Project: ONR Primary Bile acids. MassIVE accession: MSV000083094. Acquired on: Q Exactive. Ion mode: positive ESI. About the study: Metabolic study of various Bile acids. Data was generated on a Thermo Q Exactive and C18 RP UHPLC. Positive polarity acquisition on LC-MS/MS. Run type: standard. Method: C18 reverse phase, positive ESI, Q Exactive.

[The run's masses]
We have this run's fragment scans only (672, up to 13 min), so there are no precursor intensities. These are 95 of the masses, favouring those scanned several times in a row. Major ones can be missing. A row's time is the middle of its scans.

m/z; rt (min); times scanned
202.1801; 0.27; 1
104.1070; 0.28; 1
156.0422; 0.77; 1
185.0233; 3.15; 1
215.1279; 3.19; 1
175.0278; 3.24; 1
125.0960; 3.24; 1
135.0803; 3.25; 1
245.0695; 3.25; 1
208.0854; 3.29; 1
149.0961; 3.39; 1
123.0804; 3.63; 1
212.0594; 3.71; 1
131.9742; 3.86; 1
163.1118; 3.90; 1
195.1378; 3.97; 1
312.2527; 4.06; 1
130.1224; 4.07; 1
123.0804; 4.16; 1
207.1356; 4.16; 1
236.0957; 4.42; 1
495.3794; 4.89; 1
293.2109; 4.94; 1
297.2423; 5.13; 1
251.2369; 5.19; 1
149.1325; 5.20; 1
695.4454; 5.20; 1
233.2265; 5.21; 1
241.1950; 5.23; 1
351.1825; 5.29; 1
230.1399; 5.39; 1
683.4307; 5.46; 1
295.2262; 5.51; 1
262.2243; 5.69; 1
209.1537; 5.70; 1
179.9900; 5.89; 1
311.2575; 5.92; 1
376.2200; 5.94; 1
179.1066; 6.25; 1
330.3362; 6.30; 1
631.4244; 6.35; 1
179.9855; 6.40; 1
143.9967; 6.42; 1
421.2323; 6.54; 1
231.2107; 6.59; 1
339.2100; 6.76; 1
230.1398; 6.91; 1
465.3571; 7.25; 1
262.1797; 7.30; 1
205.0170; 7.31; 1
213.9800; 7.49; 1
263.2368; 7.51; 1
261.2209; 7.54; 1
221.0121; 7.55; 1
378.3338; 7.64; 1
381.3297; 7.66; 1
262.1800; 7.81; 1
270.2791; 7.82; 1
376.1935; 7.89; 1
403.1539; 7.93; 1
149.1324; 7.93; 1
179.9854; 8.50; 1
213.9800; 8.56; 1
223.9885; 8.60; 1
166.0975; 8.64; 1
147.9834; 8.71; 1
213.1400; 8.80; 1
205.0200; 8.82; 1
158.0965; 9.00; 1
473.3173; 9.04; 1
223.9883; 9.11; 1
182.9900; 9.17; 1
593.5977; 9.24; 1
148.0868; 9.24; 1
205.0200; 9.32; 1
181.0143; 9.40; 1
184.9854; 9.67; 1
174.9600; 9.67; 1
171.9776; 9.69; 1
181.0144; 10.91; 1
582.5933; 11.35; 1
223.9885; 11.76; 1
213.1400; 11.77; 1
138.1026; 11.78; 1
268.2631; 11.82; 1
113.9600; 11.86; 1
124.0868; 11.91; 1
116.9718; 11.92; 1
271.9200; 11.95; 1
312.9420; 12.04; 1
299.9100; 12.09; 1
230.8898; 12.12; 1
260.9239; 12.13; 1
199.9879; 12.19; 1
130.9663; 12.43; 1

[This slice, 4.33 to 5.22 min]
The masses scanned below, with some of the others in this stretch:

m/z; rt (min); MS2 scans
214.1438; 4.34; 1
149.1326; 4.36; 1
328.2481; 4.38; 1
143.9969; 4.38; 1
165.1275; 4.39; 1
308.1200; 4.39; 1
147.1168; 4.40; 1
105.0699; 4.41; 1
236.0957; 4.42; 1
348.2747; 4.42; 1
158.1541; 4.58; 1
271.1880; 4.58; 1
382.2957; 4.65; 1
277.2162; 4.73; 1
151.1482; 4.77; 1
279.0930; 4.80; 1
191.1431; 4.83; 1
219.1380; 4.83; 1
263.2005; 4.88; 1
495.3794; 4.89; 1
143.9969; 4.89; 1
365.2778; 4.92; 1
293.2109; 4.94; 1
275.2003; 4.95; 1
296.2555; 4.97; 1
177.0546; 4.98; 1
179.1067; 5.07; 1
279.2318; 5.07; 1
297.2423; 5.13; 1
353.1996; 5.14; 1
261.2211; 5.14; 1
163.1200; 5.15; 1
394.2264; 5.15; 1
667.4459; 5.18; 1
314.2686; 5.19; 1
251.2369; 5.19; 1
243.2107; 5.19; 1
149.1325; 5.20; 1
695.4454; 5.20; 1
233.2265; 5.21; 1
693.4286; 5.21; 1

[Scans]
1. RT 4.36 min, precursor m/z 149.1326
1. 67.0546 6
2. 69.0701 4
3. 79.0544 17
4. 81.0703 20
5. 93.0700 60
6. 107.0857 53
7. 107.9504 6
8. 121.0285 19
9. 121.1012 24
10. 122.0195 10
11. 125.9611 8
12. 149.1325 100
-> The ion is C11H17+.
Peaks: m/z 67.0546 C5H7+ (loss of C6H10); m/z 69.0701 C5H9+ (loss of C6H8); m/z 79.0544 C6H7+ (loss of C5H10); m/z 81.0703 C6H9+ (loss of C5H8); m/z 93.0700 C7H9+ (loss of C4H8); m/z 107.0857 C8H11+ (loss of C3H6); m/z 121.1012 C9H13+ (loss of C2H4); m/z 149.1325 precursor

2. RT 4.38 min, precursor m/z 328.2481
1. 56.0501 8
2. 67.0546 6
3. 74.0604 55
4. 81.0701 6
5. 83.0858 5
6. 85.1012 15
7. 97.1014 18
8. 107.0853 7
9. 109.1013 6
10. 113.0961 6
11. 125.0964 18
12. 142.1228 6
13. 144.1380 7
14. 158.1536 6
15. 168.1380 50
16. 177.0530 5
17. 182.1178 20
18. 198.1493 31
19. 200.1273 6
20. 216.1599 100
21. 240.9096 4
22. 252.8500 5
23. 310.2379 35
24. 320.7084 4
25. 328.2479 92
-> The ion is C18H34NO4+.
Peaks: m/z 56.0501 C3H6N+; m/z 67.0546 C5H7+; m/z 74.0604 C3H8NO+; m/z 81.0701 C6H9+; m/z 83.0858 C6H11+; m/z 85.1012 C6H13+; m/z 97.1014 C7H13+; m/z 107.0853 C8H11+; m/z 109.1013 C8H13+; m/z 113.0961 C7H13O+; m/z 125.0964 C8H13O+; m/z 142.1228 C8H16NO+; m/z 144.1380 C8H18NO+; m/z 158.1536 C9H20NO+; m/z 168.1380 C10H18NO+; m/z 182.1178 C10H16NO2+; m/z 198.1493 C11H20NO2+; m/z 200.1273 C10H18NO3+; m/z 216.1599 C11H22NO3+; m/z 310.2379 C18H32NO3+ (loss of H2O); m/z 328.2479 precursor

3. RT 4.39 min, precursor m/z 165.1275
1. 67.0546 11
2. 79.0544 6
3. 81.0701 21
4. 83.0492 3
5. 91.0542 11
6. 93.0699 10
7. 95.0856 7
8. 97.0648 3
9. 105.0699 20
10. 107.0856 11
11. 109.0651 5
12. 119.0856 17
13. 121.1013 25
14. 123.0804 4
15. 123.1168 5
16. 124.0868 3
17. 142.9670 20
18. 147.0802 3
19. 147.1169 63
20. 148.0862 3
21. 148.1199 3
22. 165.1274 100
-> The ion is C11H17O+. Class: Organooxygen compounds.
Peaks: m/z 67.0546 C5H7+ (loss of C6H10O); m/z 79.0544 C6H7+ (loss of C5H10O); m/z 81.0701 C6H9+ (loss of C5H8O); m/z 83.0492 C5H7O+ (loss of C6H10); m/z 91.0542 C7H7+ (loss of C4H10O); m/z 93.0699 C7H9+ (loss of C4H8O); m/z 95.0856 C7H11+ (loss of C4H6O); m/z 97.0648 C6H9O+ (loss of C5H8); m/z 105.0699 C8H9+ (loss of C3H8O); m/z 107.0856 C8H11+ (loss of C3H6O); m/z 109.0651 C7H9O+ (loss of C4H8); m/z 119.0856 C9H11+ (loss of C2H6O); m/z 121.1013 C9H13+ (loss of C2H4O); m/z 123.0804 C8H11O+ (loss of C3H6); m/z 123.1168 C9H15+ (loss of C2H2O); m/z 147.1169 C11H15+ (loss of H2O); m/z 165.1274 precursor

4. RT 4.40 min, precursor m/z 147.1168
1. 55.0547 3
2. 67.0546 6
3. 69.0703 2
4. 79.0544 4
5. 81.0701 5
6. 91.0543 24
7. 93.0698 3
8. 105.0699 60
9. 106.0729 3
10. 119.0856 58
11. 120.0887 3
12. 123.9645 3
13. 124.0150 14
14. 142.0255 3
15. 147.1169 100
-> The ion is C11H15+.
Peaks: m/z 55.0547 C4H7+ (loss of C7H8); m/z 67.0546 C5H7+ (loss of C6H8); m/z 69.0703 C5H9+ (loss of C6H6); m/z 79.0544 C6H7+ (loss of C5H8); m/z 81.0701 C6H9+ (loss of C5H6); m/z 91.0543 C7H7+ (loss of C4H8); m/z 93.0698 C7H9+ (loss of C4H6); m/z 105.0699 C8H9+ (loss of C3H6); m/z 119.0856 C9H11+ (loss of C2H4); m/z 147.1169 precursor

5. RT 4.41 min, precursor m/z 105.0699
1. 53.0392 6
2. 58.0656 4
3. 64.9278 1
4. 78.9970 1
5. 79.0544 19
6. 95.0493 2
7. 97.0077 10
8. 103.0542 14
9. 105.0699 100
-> The ion is C8H9+.

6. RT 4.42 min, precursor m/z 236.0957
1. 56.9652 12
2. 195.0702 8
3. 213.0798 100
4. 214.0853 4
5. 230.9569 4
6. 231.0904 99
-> Probably not a sample metabolite as such: calcium adduct ion, CaC11H18NO2+.

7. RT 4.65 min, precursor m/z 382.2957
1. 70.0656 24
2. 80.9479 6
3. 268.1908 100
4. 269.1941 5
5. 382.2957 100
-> Ranked ion formulas (unconfirmed): C22H40NO4+, score 0.57. Under C22H40NO4+: assigned ions: 268.1908 C15H26NO3+, 70.0656 C4H8N+. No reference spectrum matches.

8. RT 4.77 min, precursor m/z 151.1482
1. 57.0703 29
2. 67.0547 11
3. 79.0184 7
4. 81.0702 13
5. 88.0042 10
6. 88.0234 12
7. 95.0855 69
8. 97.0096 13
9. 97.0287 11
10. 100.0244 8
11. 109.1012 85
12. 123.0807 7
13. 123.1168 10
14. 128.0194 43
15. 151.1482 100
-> The ion is C11H19+.
Peaks: m/z 57.0703 C4H9+ (loss of C7H10); m/z 67.0547 C5H7+ (loss of C6H12); m/z 81.0702 C6H9+ (loss of C5H10); m/z 95.0855 C7H11+ (loss of C4H8); m/z 109.1012 C8H13+ (loss of C3H6); m/z 123.1168 C9H15+ (loss of C2H4); m/z 151.1482 precursor

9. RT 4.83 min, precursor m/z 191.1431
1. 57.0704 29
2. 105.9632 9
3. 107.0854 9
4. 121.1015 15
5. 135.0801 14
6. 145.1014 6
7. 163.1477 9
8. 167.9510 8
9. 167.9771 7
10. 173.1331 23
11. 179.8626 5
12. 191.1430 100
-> The ion is C13H19O+.
Peaks: m/z 57.0704 C4H9+; m/z 107.0854 C8H11+ (loss of C5H8O); m/z 121.1015 C9H13+ (loss of C4H6O); m/z 135.0801 C9H11O+ (loss of C4H8); m/z 145.1014 C11H13+ (loss of C2H6O); m/z 163.1477 C12H19+ (loss of CO); m/z 173.1331 C13H17+ (loss of H2O); m/z 191.1430 precursor

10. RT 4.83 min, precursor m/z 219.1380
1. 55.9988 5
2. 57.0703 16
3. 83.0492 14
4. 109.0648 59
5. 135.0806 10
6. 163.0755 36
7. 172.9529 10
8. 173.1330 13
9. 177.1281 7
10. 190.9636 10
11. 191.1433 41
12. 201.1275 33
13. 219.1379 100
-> The ion is C14H19O2+.
Peaks: m/z 57.0703 C4H9+; m/z 83.0492 C5H7O+; m/z 109.0648 C7H9O+; m/z 135.0806 C9H11O+ (loss of C5H8O); m/z 163.0755 C10H11O2+ (loss of C4H8); m/z 173.1330 C13H17+ (loss of CH2O2); m/z 177.1281 C12H17O+ (loss of C2H2O); m/z 191.1433 C13H19O+ (loss of CO); m/z 201.1275 C14H17O+ (loss of H2O); m/z 219.1379 precursor

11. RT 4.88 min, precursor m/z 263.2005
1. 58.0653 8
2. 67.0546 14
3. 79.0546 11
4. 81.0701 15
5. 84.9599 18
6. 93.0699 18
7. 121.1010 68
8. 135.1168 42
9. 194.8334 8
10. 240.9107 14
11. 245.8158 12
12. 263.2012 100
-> The ion is C17H27O2+.
Peaks: m/z 67.0546 C5H7+; m/z 79.0546 C6H7+; m/z 81.0701 C6H9+; m/z 93.0699 C7H9+; m/z 121.1010 C9H13+; m/z 135.1168 C10H15+; m/z 263.2012 precursor

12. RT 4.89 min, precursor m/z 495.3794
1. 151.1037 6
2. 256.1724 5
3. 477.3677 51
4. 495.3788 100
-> Ion formula probably C28H51N2O5+.
Peaks: m/z 477.3677 C28H49N2O4+ (loss of H2O); m/z 495.3788 precursor
Ranked candidates for C28H50N2O5 [M+H]+: OC1CCCCCC2(O)CCCN3CCC(CCCCCCC4(O)CCCN5CCC1OC54)OC32 (in silico) (7%); [O-][N+]12CCCC3(O)CCCCCCC4CCN5CCCC(O)(CCCCCCC(CC1)OC32)C5O4 (4%); other (89%)

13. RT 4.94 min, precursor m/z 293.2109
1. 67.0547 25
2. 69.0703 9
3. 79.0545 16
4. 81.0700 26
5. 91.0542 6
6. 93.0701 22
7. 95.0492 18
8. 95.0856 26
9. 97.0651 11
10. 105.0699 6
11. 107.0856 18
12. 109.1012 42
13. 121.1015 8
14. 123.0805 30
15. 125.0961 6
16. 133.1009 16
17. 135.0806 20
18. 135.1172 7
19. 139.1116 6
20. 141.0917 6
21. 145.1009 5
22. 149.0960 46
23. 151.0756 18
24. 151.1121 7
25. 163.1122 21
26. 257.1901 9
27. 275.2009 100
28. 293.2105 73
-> The ion is C18H29O3+.
Peaks: m/z 67.0547 C5H7+; m/z 69.0703 C5H9+; m/z 79.0545 C6H7+; m/z 81.0700 C6H9+; m/z 91.0542 C7H7+; m/z 93.0701 C7H9+; m/z 95.0492 C6H7O+; m/z 95.0856 C7H11+; m/z 97.0651 C6H9O+; m/z 105.0699 C8H9+; m/z 107.0856 C8H11+; m/z 109.1012 C8H13+; m/z 121.1015 C9H13+; m/z 123.0805 C8H11O+; m/z 125.0961 C8H13O+; m/z 133.1009 C10H13+; m/z 135.0806 C9H11O+; m/z 135.1172 C10H15+; m/z 139.1116 C9H15O+; m/z 141.0917 C8H13O2+; m/z 145.1009 C11H13+; m/z 149.0960 C10H13O+; m/z 151.0756 C9H11O2+; m/z 151.1121 C10H15O+; m/z 163.1122 C11H15O+; m/z 257.1901 C18H25O+ (loss of 2 H2O); m/z 275.2009 C18H27O2+ (loss of H2O); m/z 293.2105 precursor

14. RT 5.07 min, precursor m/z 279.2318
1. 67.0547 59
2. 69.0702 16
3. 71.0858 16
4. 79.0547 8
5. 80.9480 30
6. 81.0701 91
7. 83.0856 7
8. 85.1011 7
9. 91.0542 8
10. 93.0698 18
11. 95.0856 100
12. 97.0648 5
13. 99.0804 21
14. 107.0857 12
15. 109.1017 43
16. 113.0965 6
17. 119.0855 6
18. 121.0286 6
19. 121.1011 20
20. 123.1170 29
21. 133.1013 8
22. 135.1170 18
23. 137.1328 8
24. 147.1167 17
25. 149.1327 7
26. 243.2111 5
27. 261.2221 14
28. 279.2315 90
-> The ion is C18H31O2+. Class: Fatty Acyls.
Peaks: m/z 67.0547 C5H7+; m/z 69.0702 C5H9+; m/z 71.0858 C5H11+; m/z 79.0547 C6H7+; m/z 81.0701 C6H9+; m/z 83.0856 C6H11+; m/z 85.1011 C6H13+; m/z 91.0542 C7H7+; m/z 93.0698 C7H9+; m/z 95.0856 C7H11+; m/z 97.0648 C6H9O+; m/z 99.0804 C6H11O+; m/z 107.0857 C8H11+; m/z 109.1017 C8H13+; m/z 113.0965 C7H13O+; m/z 119.0855 C9H11+; m/z 121.1011 C9H13+; m/z 123.1170 C9H15+; m/z 133.1013 C10H13+; m/z 135.1170 C10H15+; m/z 137.1328 C10H17+; m/z 147.1167 C11H15+; m/z 149.1327 C11H17+; m/z 243.2111 C18H27+ (loss of 2 H2O); m/z 261.2221 C18H29O+ (loss of H2O); m/z 279.2315 precursor

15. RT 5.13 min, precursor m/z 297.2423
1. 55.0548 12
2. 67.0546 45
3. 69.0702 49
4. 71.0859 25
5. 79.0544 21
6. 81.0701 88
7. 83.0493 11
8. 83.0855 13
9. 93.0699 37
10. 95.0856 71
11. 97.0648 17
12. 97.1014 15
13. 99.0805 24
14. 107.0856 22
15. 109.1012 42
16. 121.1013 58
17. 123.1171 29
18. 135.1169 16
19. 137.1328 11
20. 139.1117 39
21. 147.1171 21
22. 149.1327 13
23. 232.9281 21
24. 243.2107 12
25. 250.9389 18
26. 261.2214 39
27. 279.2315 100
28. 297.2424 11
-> The ion is C18H33O3+.
Peaks: m/z 55.0548 C4H7+; m/z 67.0546 C5H7+; m/z 69.0702 C5H9+; m/z 71.0859 C5H11+; m/z 79.0544 C6H7+; m/z 81.0701 C6H9+; m/z 83.0493 C5H7O+; m/z 83.0855 C6H11+; m/z 93.0699 C7H9+; m/z 95.0856 C7H11+; m/z 97.0648 C6H9O+; m/z 97.1014 C7H13+; m/z 99.0805 C6H11O+; m/z 107.0856 C8H11+; m/z 109.1012 C8H13+; m/z 121.1013 C9H13+; m/z 123.1171 C9H15+; m/z 135.1169 C10H15+; m/z 137.1328 C10H17+; m/z 139.1117 C9H15O+; m/z 147.1171 C11H15+; m/z 149.1327 C11H17+; m/z 243.2107 C18H27+ (loss of 3 H2O); m/z 261.2214 C18H29O+ (loss of 2 H2O); m/z 279.2315 C18H31O2+ (loss of H2O); m/z 297.2424 precursor

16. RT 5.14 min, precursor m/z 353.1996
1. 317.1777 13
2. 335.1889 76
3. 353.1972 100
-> Losses from the precursor: H2O to 335.1889, 2 H2O to 317.1777. Ranked ion formulas (unconfirmed): C19H30ClN2O2+, score 0.24. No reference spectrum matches.

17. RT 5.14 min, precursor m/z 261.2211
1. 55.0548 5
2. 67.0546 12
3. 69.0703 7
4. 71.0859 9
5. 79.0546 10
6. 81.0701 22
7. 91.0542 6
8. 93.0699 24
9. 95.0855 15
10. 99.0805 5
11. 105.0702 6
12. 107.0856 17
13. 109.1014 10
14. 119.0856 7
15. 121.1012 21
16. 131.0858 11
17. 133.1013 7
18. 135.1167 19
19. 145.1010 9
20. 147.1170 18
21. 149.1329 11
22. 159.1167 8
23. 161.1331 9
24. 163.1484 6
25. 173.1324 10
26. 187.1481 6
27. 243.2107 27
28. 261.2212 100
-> The ion is C18H29O+.
Peaks: m/z 55.0548 C4H7+; m/z 67.0546 C5H7+; m/z 69.0703 C5H9+; m/z 71.0859 C5H11+; m/z 79.0546 C6H7+; m/z 81.0701 C6H9+; m/z 91.0542 C7H7+; m/z 93.0699 C7H9+; m/z 95.0855 C7H11+; m/z 99.0805 C6H11O+; m/z 105.0702 C8H9+; m/z 107.0856 C8H11+; m/z 109.1014 C8H13+; m/z 119.0856 C9H11+; m/z 121.1012 C9H13+; m/z 131.0858 C10H11+; m/z 133.1013 C10H13+; m/z 135.1167 C10H15+; m/z 145.1010 C11H13+; m/z 147.1170 C11H15+; m/z 149.1329 C11H17+; m/z 159.1167 C12H15+; m/z 161.1331 C12H17+; m/z 163.1484 C12H19+ (loss of C6H10O); m/z 173.1324 C13H17+ (loss of C5H12O); m/z 187.1481 C14H19+ (loss of C4H10O); m/z 243.2107 C18H27+ (loss of H2O); m/z 261.2212 precursor

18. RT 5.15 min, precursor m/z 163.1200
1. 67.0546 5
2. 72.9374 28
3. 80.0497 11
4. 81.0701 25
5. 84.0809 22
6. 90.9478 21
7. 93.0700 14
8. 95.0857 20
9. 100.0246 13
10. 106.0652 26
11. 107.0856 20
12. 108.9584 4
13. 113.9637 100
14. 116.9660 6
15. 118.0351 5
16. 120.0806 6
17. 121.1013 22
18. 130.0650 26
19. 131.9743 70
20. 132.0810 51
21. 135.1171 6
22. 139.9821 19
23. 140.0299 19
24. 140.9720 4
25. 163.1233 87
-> Low-mass fragments fit 95.0857 C7H11+, 84.0809 C5H10N+, 81.0701 C6H9+. No confident formula. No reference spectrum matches.

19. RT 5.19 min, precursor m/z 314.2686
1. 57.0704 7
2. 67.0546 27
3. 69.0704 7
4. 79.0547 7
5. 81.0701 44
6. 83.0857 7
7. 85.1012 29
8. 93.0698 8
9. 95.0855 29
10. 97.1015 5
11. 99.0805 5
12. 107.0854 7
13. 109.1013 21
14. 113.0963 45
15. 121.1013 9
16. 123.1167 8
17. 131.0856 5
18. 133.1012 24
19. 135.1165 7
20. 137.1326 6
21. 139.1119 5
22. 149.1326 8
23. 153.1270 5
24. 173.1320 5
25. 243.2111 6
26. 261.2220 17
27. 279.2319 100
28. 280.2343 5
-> A weak lead: FA 18:2;O, C18H32O3, [M+NH4]+.
Peaks: m/z 57.0704 C4H9+; m/z 67.0546 C5H7+; m/z 69.0704 C5H9+; m/z 79.0547 C6H7+; m/z 81.0701 C6H9+; m/z 83.0857 C6H11+; m/z 85.1012 C6H13+; m/z 93.0698 C7H9+; m/z 95.0855 C7H11+; m/z 97.1015 C7H13+; m/z 99.0805 C6H11O+; m/z 107.0854 C8H11+; m/z 109.1013 C8H13+; m/z 113.0963 C7H13O+; m/z 121.1013 C9H13+; m/z 123.1167 C9H15+; m/z 131.0856 C10H11+; m/z 133.1012 C10H13+; m/z 135.1165 C10H15+; m/z 137.1326 C10H17+; m/z 139.1119 C9H15O+; m/z 149.1326 C11H17+; m/z 153.1270 C10H17O+; m/z 243.2111 C18H27+; m/z 261.2220 C18H29O+ (loss of 2 H2O + NH3); m/z 279.2319 C18H31O2+ (loss of H2O + NH3)

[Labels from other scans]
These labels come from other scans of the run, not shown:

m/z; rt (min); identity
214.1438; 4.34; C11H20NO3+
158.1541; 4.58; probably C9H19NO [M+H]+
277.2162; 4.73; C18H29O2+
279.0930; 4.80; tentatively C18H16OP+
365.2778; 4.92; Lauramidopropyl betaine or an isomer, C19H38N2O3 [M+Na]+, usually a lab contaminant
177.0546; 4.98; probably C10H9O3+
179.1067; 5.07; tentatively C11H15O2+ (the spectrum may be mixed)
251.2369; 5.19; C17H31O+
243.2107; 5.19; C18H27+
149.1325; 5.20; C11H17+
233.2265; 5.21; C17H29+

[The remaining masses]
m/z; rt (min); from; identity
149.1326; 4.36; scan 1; C11H17+
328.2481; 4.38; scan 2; C18H34NO4+
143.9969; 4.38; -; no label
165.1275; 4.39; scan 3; C11H17O+
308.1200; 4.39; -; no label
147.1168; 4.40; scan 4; C11H15+
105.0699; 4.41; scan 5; probably C8H9+
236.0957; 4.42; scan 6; probably a calcium adduct ion
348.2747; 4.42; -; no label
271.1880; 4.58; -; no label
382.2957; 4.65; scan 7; no label
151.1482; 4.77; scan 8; C11H19+
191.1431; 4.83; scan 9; C13H19O+
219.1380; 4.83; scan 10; C14H19O2+
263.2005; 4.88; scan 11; C17H27O2+
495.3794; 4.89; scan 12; tentatively C28H51N2O5+
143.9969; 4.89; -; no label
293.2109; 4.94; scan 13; C18H29O3+
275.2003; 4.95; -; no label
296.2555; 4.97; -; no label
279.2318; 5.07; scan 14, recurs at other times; C18H31O2+ (perhaps background, or a peak's tail)
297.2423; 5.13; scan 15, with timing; probably [M+H]+ of the molecule that gives 314.2686 (tentatively FA 18:2;O)
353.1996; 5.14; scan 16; no label
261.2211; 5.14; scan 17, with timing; probably [M+H-2H2O]+ of the molecule that gives 314.2686 (tentatively FA 18:2;O)
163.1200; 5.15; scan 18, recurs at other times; no label (perhaps background, or a peak's tail)
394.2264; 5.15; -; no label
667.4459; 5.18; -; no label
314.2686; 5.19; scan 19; tentatively FA 18:2;O, C18H32O3 [M+NH4]+
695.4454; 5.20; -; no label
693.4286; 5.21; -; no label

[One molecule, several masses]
- At 5.19 min, 3 masses probably come from one molecule, tentatively FA 18:2;O (C18H32O3): 314.2686 [M+NH4]+, 297.2423 [M+H]+ and 261.2211 [M+H-2H2O]+.